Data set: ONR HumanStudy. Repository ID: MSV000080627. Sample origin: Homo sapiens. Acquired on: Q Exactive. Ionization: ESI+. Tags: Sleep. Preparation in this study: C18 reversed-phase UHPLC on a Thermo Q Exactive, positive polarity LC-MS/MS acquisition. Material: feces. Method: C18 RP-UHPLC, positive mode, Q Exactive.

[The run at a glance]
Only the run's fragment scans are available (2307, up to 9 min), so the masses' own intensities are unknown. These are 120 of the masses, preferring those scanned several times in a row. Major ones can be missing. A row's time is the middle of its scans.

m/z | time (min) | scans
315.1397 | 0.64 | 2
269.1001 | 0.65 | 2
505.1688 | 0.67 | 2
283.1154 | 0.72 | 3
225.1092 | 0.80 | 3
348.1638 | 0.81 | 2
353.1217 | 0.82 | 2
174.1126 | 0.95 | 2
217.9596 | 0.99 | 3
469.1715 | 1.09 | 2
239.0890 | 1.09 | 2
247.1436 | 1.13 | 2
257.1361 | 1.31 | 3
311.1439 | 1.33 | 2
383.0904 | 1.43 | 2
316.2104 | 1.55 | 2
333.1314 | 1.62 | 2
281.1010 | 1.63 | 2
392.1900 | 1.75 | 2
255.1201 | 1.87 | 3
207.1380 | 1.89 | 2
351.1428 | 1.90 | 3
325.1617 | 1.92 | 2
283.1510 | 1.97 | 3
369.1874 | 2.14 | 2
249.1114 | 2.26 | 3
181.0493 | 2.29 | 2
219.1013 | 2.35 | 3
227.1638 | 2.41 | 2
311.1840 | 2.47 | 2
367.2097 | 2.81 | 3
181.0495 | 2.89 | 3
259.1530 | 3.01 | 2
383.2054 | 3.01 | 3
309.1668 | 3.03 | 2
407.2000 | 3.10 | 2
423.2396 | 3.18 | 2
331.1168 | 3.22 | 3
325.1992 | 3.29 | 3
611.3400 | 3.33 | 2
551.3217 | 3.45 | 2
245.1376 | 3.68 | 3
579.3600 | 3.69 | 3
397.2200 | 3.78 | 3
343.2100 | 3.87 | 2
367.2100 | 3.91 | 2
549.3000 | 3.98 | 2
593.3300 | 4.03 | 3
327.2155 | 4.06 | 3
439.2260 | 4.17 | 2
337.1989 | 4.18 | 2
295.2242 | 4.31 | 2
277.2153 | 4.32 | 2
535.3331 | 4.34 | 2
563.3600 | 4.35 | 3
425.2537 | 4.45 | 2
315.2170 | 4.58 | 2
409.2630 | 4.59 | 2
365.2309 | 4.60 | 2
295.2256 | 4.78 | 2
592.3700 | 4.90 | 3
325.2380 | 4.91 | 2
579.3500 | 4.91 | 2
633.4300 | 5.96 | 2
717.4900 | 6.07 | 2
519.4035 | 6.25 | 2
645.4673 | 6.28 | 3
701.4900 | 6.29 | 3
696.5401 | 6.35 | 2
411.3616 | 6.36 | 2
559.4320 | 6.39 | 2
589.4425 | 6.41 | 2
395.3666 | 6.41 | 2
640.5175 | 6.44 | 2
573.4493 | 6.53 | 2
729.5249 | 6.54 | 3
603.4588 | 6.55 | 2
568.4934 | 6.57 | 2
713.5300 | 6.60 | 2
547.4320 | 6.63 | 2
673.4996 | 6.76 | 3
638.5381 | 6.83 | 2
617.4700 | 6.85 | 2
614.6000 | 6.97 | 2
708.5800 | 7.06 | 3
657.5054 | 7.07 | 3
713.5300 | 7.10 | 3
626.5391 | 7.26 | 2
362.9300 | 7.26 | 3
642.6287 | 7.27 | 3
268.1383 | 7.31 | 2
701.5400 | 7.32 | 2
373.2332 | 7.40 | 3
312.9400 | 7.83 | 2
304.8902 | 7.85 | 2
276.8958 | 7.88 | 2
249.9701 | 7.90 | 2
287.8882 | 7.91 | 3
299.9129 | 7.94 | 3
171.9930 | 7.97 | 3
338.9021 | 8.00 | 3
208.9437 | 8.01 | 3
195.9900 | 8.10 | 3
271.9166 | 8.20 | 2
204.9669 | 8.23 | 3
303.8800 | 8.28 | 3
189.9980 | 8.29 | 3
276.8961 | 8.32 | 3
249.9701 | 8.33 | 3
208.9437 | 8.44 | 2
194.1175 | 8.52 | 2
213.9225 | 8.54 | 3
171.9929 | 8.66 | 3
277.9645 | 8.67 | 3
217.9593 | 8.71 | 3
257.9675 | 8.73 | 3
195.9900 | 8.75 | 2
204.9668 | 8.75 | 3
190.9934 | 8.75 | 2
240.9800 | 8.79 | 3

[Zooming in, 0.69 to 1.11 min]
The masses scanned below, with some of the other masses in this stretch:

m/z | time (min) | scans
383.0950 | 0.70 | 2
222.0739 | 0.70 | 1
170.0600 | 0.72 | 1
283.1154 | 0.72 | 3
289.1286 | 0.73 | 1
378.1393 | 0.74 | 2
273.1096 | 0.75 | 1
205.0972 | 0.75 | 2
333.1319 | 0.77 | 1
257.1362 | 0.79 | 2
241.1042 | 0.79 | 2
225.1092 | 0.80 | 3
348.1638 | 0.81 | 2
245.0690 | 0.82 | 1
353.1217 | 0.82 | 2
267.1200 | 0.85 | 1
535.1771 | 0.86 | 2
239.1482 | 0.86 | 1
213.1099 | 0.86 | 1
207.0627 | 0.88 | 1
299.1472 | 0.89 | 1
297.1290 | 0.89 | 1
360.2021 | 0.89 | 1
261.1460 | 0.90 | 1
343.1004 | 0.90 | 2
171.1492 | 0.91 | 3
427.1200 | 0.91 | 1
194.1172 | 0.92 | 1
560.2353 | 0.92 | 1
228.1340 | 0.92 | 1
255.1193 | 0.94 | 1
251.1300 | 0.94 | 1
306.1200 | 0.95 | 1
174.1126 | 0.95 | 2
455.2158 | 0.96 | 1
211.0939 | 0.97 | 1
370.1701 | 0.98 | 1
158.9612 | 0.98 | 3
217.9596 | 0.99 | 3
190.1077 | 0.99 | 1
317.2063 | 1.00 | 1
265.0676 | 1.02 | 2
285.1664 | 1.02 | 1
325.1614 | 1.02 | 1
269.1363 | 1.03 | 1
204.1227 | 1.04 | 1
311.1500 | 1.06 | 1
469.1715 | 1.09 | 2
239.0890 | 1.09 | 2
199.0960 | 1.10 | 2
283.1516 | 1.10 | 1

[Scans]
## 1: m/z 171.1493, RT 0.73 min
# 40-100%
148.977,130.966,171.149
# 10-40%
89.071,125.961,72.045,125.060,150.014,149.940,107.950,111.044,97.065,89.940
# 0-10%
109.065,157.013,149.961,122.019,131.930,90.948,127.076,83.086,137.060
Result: The ion is C9H19N2O+. This scan alone may not settle the call. Some main peaks are unassigned, so the spectrum may be mixed.

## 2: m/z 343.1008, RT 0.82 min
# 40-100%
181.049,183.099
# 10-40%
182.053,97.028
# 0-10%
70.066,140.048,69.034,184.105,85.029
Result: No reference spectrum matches. No confident formula. Precursor loses C6H10O5 to 181.049. Small ions: 70.066 C4H8N+.

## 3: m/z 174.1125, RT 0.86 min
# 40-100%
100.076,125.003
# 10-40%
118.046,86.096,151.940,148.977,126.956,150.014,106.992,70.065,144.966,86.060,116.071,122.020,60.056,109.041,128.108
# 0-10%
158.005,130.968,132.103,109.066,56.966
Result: Likely formula C8H15NO3 ([M+H]+, ion C8H16NO3+). Some main peaks are unassigned, so the spectrum may be mixed.

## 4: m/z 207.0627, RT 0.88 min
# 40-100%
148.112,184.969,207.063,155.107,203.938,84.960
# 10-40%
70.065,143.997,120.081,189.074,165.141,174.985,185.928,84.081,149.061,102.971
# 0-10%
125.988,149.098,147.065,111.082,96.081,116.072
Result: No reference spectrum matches. No confident formula. Small ions: 111.082 C7H11O+, 70.065 C4H8N+. Commonly read as 70.065 (proline immonium), though other structures fit.

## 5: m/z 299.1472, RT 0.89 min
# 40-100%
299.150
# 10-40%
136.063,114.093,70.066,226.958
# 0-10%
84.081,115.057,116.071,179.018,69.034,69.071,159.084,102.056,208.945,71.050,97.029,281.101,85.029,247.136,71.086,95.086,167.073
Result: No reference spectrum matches. No confident formula. Small ions: 116.071 C5H10NO2+, 102.056 C4H8NO2+, 95.086 C7H11+, 85.029 C4H5O2+, 84.081 C5H10N+, 71.086 C5H11+, 70.066 C4H8N+, 69.071 C5H9+. Commonly read as 84.081 (lysine or pipecolate immonium), 70.066 (proline immonium), though other structures fit.

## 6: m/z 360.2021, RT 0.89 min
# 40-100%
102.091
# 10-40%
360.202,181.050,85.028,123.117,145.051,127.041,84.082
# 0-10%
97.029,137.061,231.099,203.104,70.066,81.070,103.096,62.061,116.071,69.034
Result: Likely formula C17H29NO7 ([M+H]+, ion C17H30NO7+). This scan alone may not settle the call. Estimated probability 0.85.
Peak formulas, by exact mass:
- 360.202 C17H30NO7+ (precursor)
- 181.050 C9H9O4+
- 137.061 C8H9O2+
- 123.117 C9H15+
- 102.091 C5H12NO+
- 97.029 C5H5O2+
- 85.028 C4H5O2+
- 84.082 C5H10N+
Chance of each structure for C17H29NO7 [M+H]+:
- CC1(C)CC(OC(=O)CC(CC(=O)O)C(=O)O)CC(C)(C)N1CCO (in silico): 0.11
- none of these: 0.89

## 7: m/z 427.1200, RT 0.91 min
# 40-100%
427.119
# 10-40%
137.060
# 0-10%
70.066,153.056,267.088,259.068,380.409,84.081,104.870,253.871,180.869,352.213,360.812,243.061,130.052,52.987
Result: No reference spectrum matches. No confident formula. Small ions: 84.081 C5H10N+, 70.066 C4H8N+. Commonly read as 84.081 (lysine or pipecolate immonium), 70.066 (proline immonium), though other structures fit.

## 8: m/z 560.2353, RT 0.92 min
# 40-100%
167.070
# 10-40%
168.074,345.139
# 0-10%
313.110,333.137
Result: Likely formula C25H34O13 ([M+NH4]+, ion C25H38NO13+). Estimated probability 0.99.
Peak formulas, by exact mass:
- 345.139 C12H25O11+
- 313.110 C11H21O10+
- 167.070 C9H11O3+

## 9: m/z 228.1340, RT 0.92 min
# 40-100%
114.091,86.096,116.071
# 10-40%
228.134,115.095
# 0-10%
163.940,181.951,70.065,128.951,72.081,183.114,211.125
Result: Best ion formula, uncertain: C10H18N3O3+. Estimated probability 0.53.
Peak formulas, by exact mass:
- 228.134 C10H18N3O3+ (precursor)
- 116.071 C5H10NO2+ loss of C5H8N2O
- 114.091 C6H12NO+ loss of C4H6N2O2
- 86.096 C5H12N+ loss of C5H6N2O3
- 70.065 C4H8N+ loss of C6H10N2O3

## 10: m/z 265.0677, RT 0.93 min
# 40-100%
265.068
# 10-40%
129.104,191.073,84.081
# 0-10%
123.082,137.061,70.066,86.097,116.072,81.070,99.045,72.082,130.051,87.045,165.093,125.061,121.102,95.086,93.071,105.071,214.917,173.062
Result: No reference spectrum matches. Candidate ion formulas, none certain: C9H17N2O3S2+, score 0.32. Small ions: 137.061 C8H9O2+, 125.061 C7H9O2+, 105.071 C8H9+, 99.045 C5H7O2+, 95.086 C7H11+, 93.071 C7H9+, 87.045 C4H7O2+, 81.070 C6H9+.

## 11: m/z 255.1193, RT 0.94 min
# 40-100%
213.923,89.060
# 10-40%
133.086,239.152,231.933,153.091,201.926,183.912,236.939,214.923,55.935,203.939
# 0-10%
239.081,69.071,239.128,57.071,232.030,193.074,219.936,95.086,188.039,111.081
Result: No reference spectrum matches. No confident formula. Small ions: 89.060 C4H9O2+, 69.071 C5H9+, 57.071 C4H9+. Commonly read as 89.060 (polyethylene glycol unit), though other structures fit.

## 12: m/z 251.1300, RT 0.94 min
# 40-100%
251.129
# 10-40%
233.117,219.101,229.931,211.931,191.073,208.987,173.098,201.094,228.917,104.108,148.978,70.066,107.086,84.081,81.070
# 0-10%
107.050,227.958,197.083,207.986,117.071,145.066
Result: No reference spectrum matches. No confident formula. Small ions: 117.071 C9H9+, 107.086 C8H11+, 107.050 C7H7O+, 104.108 C5H14NO+, 84.081 C5H10N+, 81.070 C6H9+, 70.066 C4H8N+. Commonly read as 104.108 (choline), 84.081 (lysine or pipecolate immonium), 70.066 (proline immonium), though other structures fit.

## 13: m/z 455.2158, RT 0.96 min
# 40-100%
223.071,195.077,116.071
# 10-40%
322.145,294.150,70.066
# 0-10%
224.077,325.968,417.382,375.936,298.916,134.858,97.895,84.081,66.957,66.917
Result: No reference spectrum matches. Candidate ion formulas, none certain: C25H31N2O6+, score 0.15. Small ions: 116.071 C5H10NO2+, 70.066 C4H8N+. Commonly read as 70.066 (proline immonium), though other structures fit.

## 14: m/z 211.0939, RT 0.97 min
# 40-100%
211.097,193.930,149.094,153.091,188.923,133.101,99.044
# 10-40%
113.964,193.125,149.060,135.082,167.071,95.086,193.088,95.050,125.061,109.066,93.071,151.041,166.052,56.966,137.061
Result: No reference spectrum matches. No confident formula. Small ions: 95.086 C7H11+.

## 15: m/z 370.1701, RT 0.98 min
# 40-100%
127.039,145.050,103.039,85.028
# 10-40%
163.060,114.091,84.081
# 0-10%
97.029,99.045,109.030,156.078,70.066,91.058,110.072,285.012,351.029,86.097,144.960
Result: The ion is C14H28NO10+. Estimated probability 1.00. Class: Saccharolipids.
Peak formulas, by exact mass:
- 163.060 C6H11O5+
- 145.050 C6H9O4+
- 127.039 C6H7O3+
- 109.030 C6H5O2+
- 103.039 C4H7O3+
- 99.045 C5H7O2+
- 97.029 C5H5O2+
- 85.028 C4H5O2+

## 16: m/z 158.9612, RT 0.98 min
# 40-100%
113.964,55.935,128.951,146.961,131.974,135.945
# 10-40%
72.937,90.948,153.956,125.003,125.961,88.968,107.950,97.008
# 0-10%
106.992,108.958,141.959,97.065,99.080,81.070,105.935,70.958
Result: Reads as inorganic or metal-containing ion. Estimated probability 0.80.

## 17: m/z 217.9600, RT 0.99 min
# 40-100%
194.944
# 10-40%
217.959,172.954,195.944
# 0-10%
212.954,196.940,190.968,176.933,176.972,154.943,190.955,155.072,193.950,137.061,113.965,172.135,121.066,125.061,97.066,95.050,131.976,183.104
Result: Reads as inorganic or metal-containing ion. Estimated probability 0.80.

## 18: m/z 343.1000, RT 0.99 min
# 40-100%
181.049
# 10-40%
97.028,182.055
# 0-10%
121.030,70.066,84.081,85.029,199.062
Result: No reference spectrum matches. Candidate ion formulas, none certain: C14H14F3N4O3+, score 0.14. Precursor loses C6H10O5 to 181.049. Small ions: 70.066 C4H8N+.

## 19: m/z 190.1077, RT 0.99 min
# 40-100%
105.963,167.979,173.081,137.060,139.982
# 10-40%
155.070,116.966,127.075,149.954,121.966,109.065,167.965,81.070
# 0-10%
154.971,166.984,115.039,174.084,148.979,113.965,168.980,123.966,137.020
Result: Likely formula C8H12O4 ([M+NH4]+, ion C8H16NO4+). Some main peaks are unassigned, so the spectrum may be mixed.

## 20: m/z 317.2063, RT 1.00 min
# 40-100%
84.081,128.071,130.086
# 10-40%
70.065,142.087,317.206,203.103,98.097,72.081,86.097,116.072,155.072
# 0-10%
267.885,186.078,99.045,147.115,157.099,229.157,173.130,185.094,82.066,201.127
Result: Likely formula C15H28N2O5 ([M+H]+, ion C15H29N2O5+). Estimated probability 0.86.
Peak formulas, by exact mass:
- 317.206 C15H29N2O5+ (precursor)
- 203.103 C8H15N2O4+ loss of C7H14O
- 201.127 C14H17O+
- 142.087 C7H12NO2+ loss of C8H17NO3
- 130.086 C6H12NO2+ loss of C9H17NO3
- 128.071 C6H10NO2+ loss of C9H19NO3
- 116.072 C5H10NO2+
- 99.045 C5H7O2+
- 98.097 C6H12N+
- 86.097 C5H12N+
- 84.081 C5H10N+
- 82.066 C5H8N+
- 72.081 C4H10N+
- 70.065 C4H8N+

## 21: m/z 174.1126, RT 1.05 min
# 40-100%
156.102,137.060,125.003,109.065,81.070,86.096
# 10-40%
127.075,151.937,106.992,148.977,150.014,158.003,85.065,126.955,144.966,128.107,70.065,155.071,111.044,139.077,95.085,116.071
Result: Likely formula C8H15NO3 ([M+H]+, ion C8H16NO3+). Estimated probability 0.80.
Peak formulas, by exact mass:
- 156.102 C8H14NO2+ loss of H2O
- 128.107 C7H14NO+ loss of CH2O2
- 127.075 C7H11O2+ loss of CH5NO
- 116.071 C5H10NO2+ loss of C3H6O
- 111.044 C6H7O2+
- 109.065 C7H9O+
- 95.085 C7H11+ loss of CH5NO3
- 86.096 C5H12N+ loss of C3H4O3
- 85.065 C5H9O+ loss of C3H7NO2
- 81.070 C6H9+ loss of C2H7NO3
- 70.065 C4H8N+ loss of C4H8O3

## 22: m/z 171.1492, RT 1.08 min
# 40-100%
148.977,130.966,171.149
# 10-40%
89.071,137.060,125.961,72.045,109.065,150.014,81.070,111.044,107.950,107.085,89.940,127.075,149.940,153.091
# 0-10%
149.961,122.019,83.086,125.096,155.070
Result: Best ion formula, uncertain: C9H19N2O+. This scan alone may not settle the call. Some main peaks are unassigned, so the spectrum may be mixed.

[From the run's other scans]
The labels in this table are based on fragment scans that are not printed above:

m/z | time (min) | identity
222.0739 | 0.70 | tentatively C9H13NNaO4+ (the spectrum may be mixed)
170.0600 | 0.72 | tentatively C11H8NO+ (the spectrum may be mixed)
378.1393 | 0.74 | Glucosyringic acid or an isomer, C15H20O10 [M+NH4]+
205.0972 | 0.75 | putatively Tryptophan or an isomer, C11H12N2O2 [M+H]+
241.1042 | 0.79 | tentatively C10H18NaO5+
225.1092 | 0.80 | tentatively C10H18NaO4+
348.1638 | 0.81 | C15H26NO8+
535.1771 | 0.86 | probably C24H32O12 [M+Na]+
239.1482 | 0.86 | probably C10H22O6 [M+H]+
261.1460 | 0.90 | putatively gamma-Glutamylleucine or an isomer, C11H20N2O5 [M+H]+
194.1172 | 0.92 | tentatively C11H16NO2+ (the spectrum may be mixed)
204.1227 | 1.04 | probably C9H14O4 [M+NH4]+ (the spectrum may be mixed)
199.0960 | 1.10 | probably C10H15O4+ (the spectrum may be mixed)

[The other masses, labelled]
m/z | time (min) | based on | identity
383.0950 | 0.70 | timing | probably [M+Na]+ of the molecule that gives 378.1393 (Glucosyringic acid or an isomer)
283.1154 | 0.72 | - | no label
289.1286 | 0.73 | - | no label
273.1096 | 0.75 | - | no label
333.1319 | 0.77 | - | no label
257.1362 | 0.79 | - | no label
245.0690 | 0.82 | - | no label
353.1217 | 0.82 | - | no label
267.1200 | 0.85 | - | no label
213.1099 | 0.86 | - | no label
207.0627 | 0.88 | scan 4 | no label
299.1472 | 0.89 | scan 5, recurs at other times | no label (perhaps background, or a peak's tail)
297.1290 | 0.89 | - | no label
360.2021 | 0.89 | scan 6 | probably C17H29NO7 [M+H]+
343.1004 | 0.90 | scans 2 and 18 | no label
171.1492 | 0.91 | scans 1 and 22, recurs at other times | probably C9H19N2O+ (the spectrum may be mixed) (perhaps background, or a peak's tail)
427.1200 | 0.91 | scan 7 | no label
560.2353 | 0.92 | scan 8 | probably C25H34O13 [M+NH4]+
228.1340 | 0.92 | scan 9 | tentatively C10H18N3O3+
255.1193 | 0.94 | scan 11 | no label
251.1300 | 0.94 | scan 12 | no label
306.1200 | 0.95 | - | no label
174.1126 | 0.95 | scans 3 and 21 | probably C8H15NO3 [M+H]+ (the spectrum may be mixed)
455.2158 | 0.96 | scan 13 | no label
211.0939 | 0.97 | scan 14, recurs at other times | no label (perhaps background, or a peak's tail)
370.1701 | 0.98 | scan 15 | C14H28NO10+
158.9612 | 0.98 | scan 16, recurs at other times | probably an inorganic or metal-containing ion (perhaps background, or a peak's tail)
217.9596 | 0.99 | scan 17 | probably an inorganic or metal-containing ion
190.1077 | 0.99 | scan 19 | probably C8H12O4 [M+NH4]+ (the spectrum may be mixed)
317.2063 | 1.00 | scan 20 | probably C15H28N2O5 [M+H]+
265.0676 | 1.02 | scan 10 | no label
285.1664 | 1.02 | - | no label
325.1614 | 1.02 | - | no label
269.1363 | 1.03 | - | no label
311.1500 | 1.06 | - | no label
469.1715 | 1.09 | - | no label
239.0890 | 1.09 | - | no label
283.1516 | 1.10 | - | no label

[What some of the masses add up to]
- At 0.74 min, 2 masses probably come from one molecule, Glucosyringic acid or an isomer (C15H20O10): 378.1393 [M+NH4]+ and 383.0950 [M+Na]+.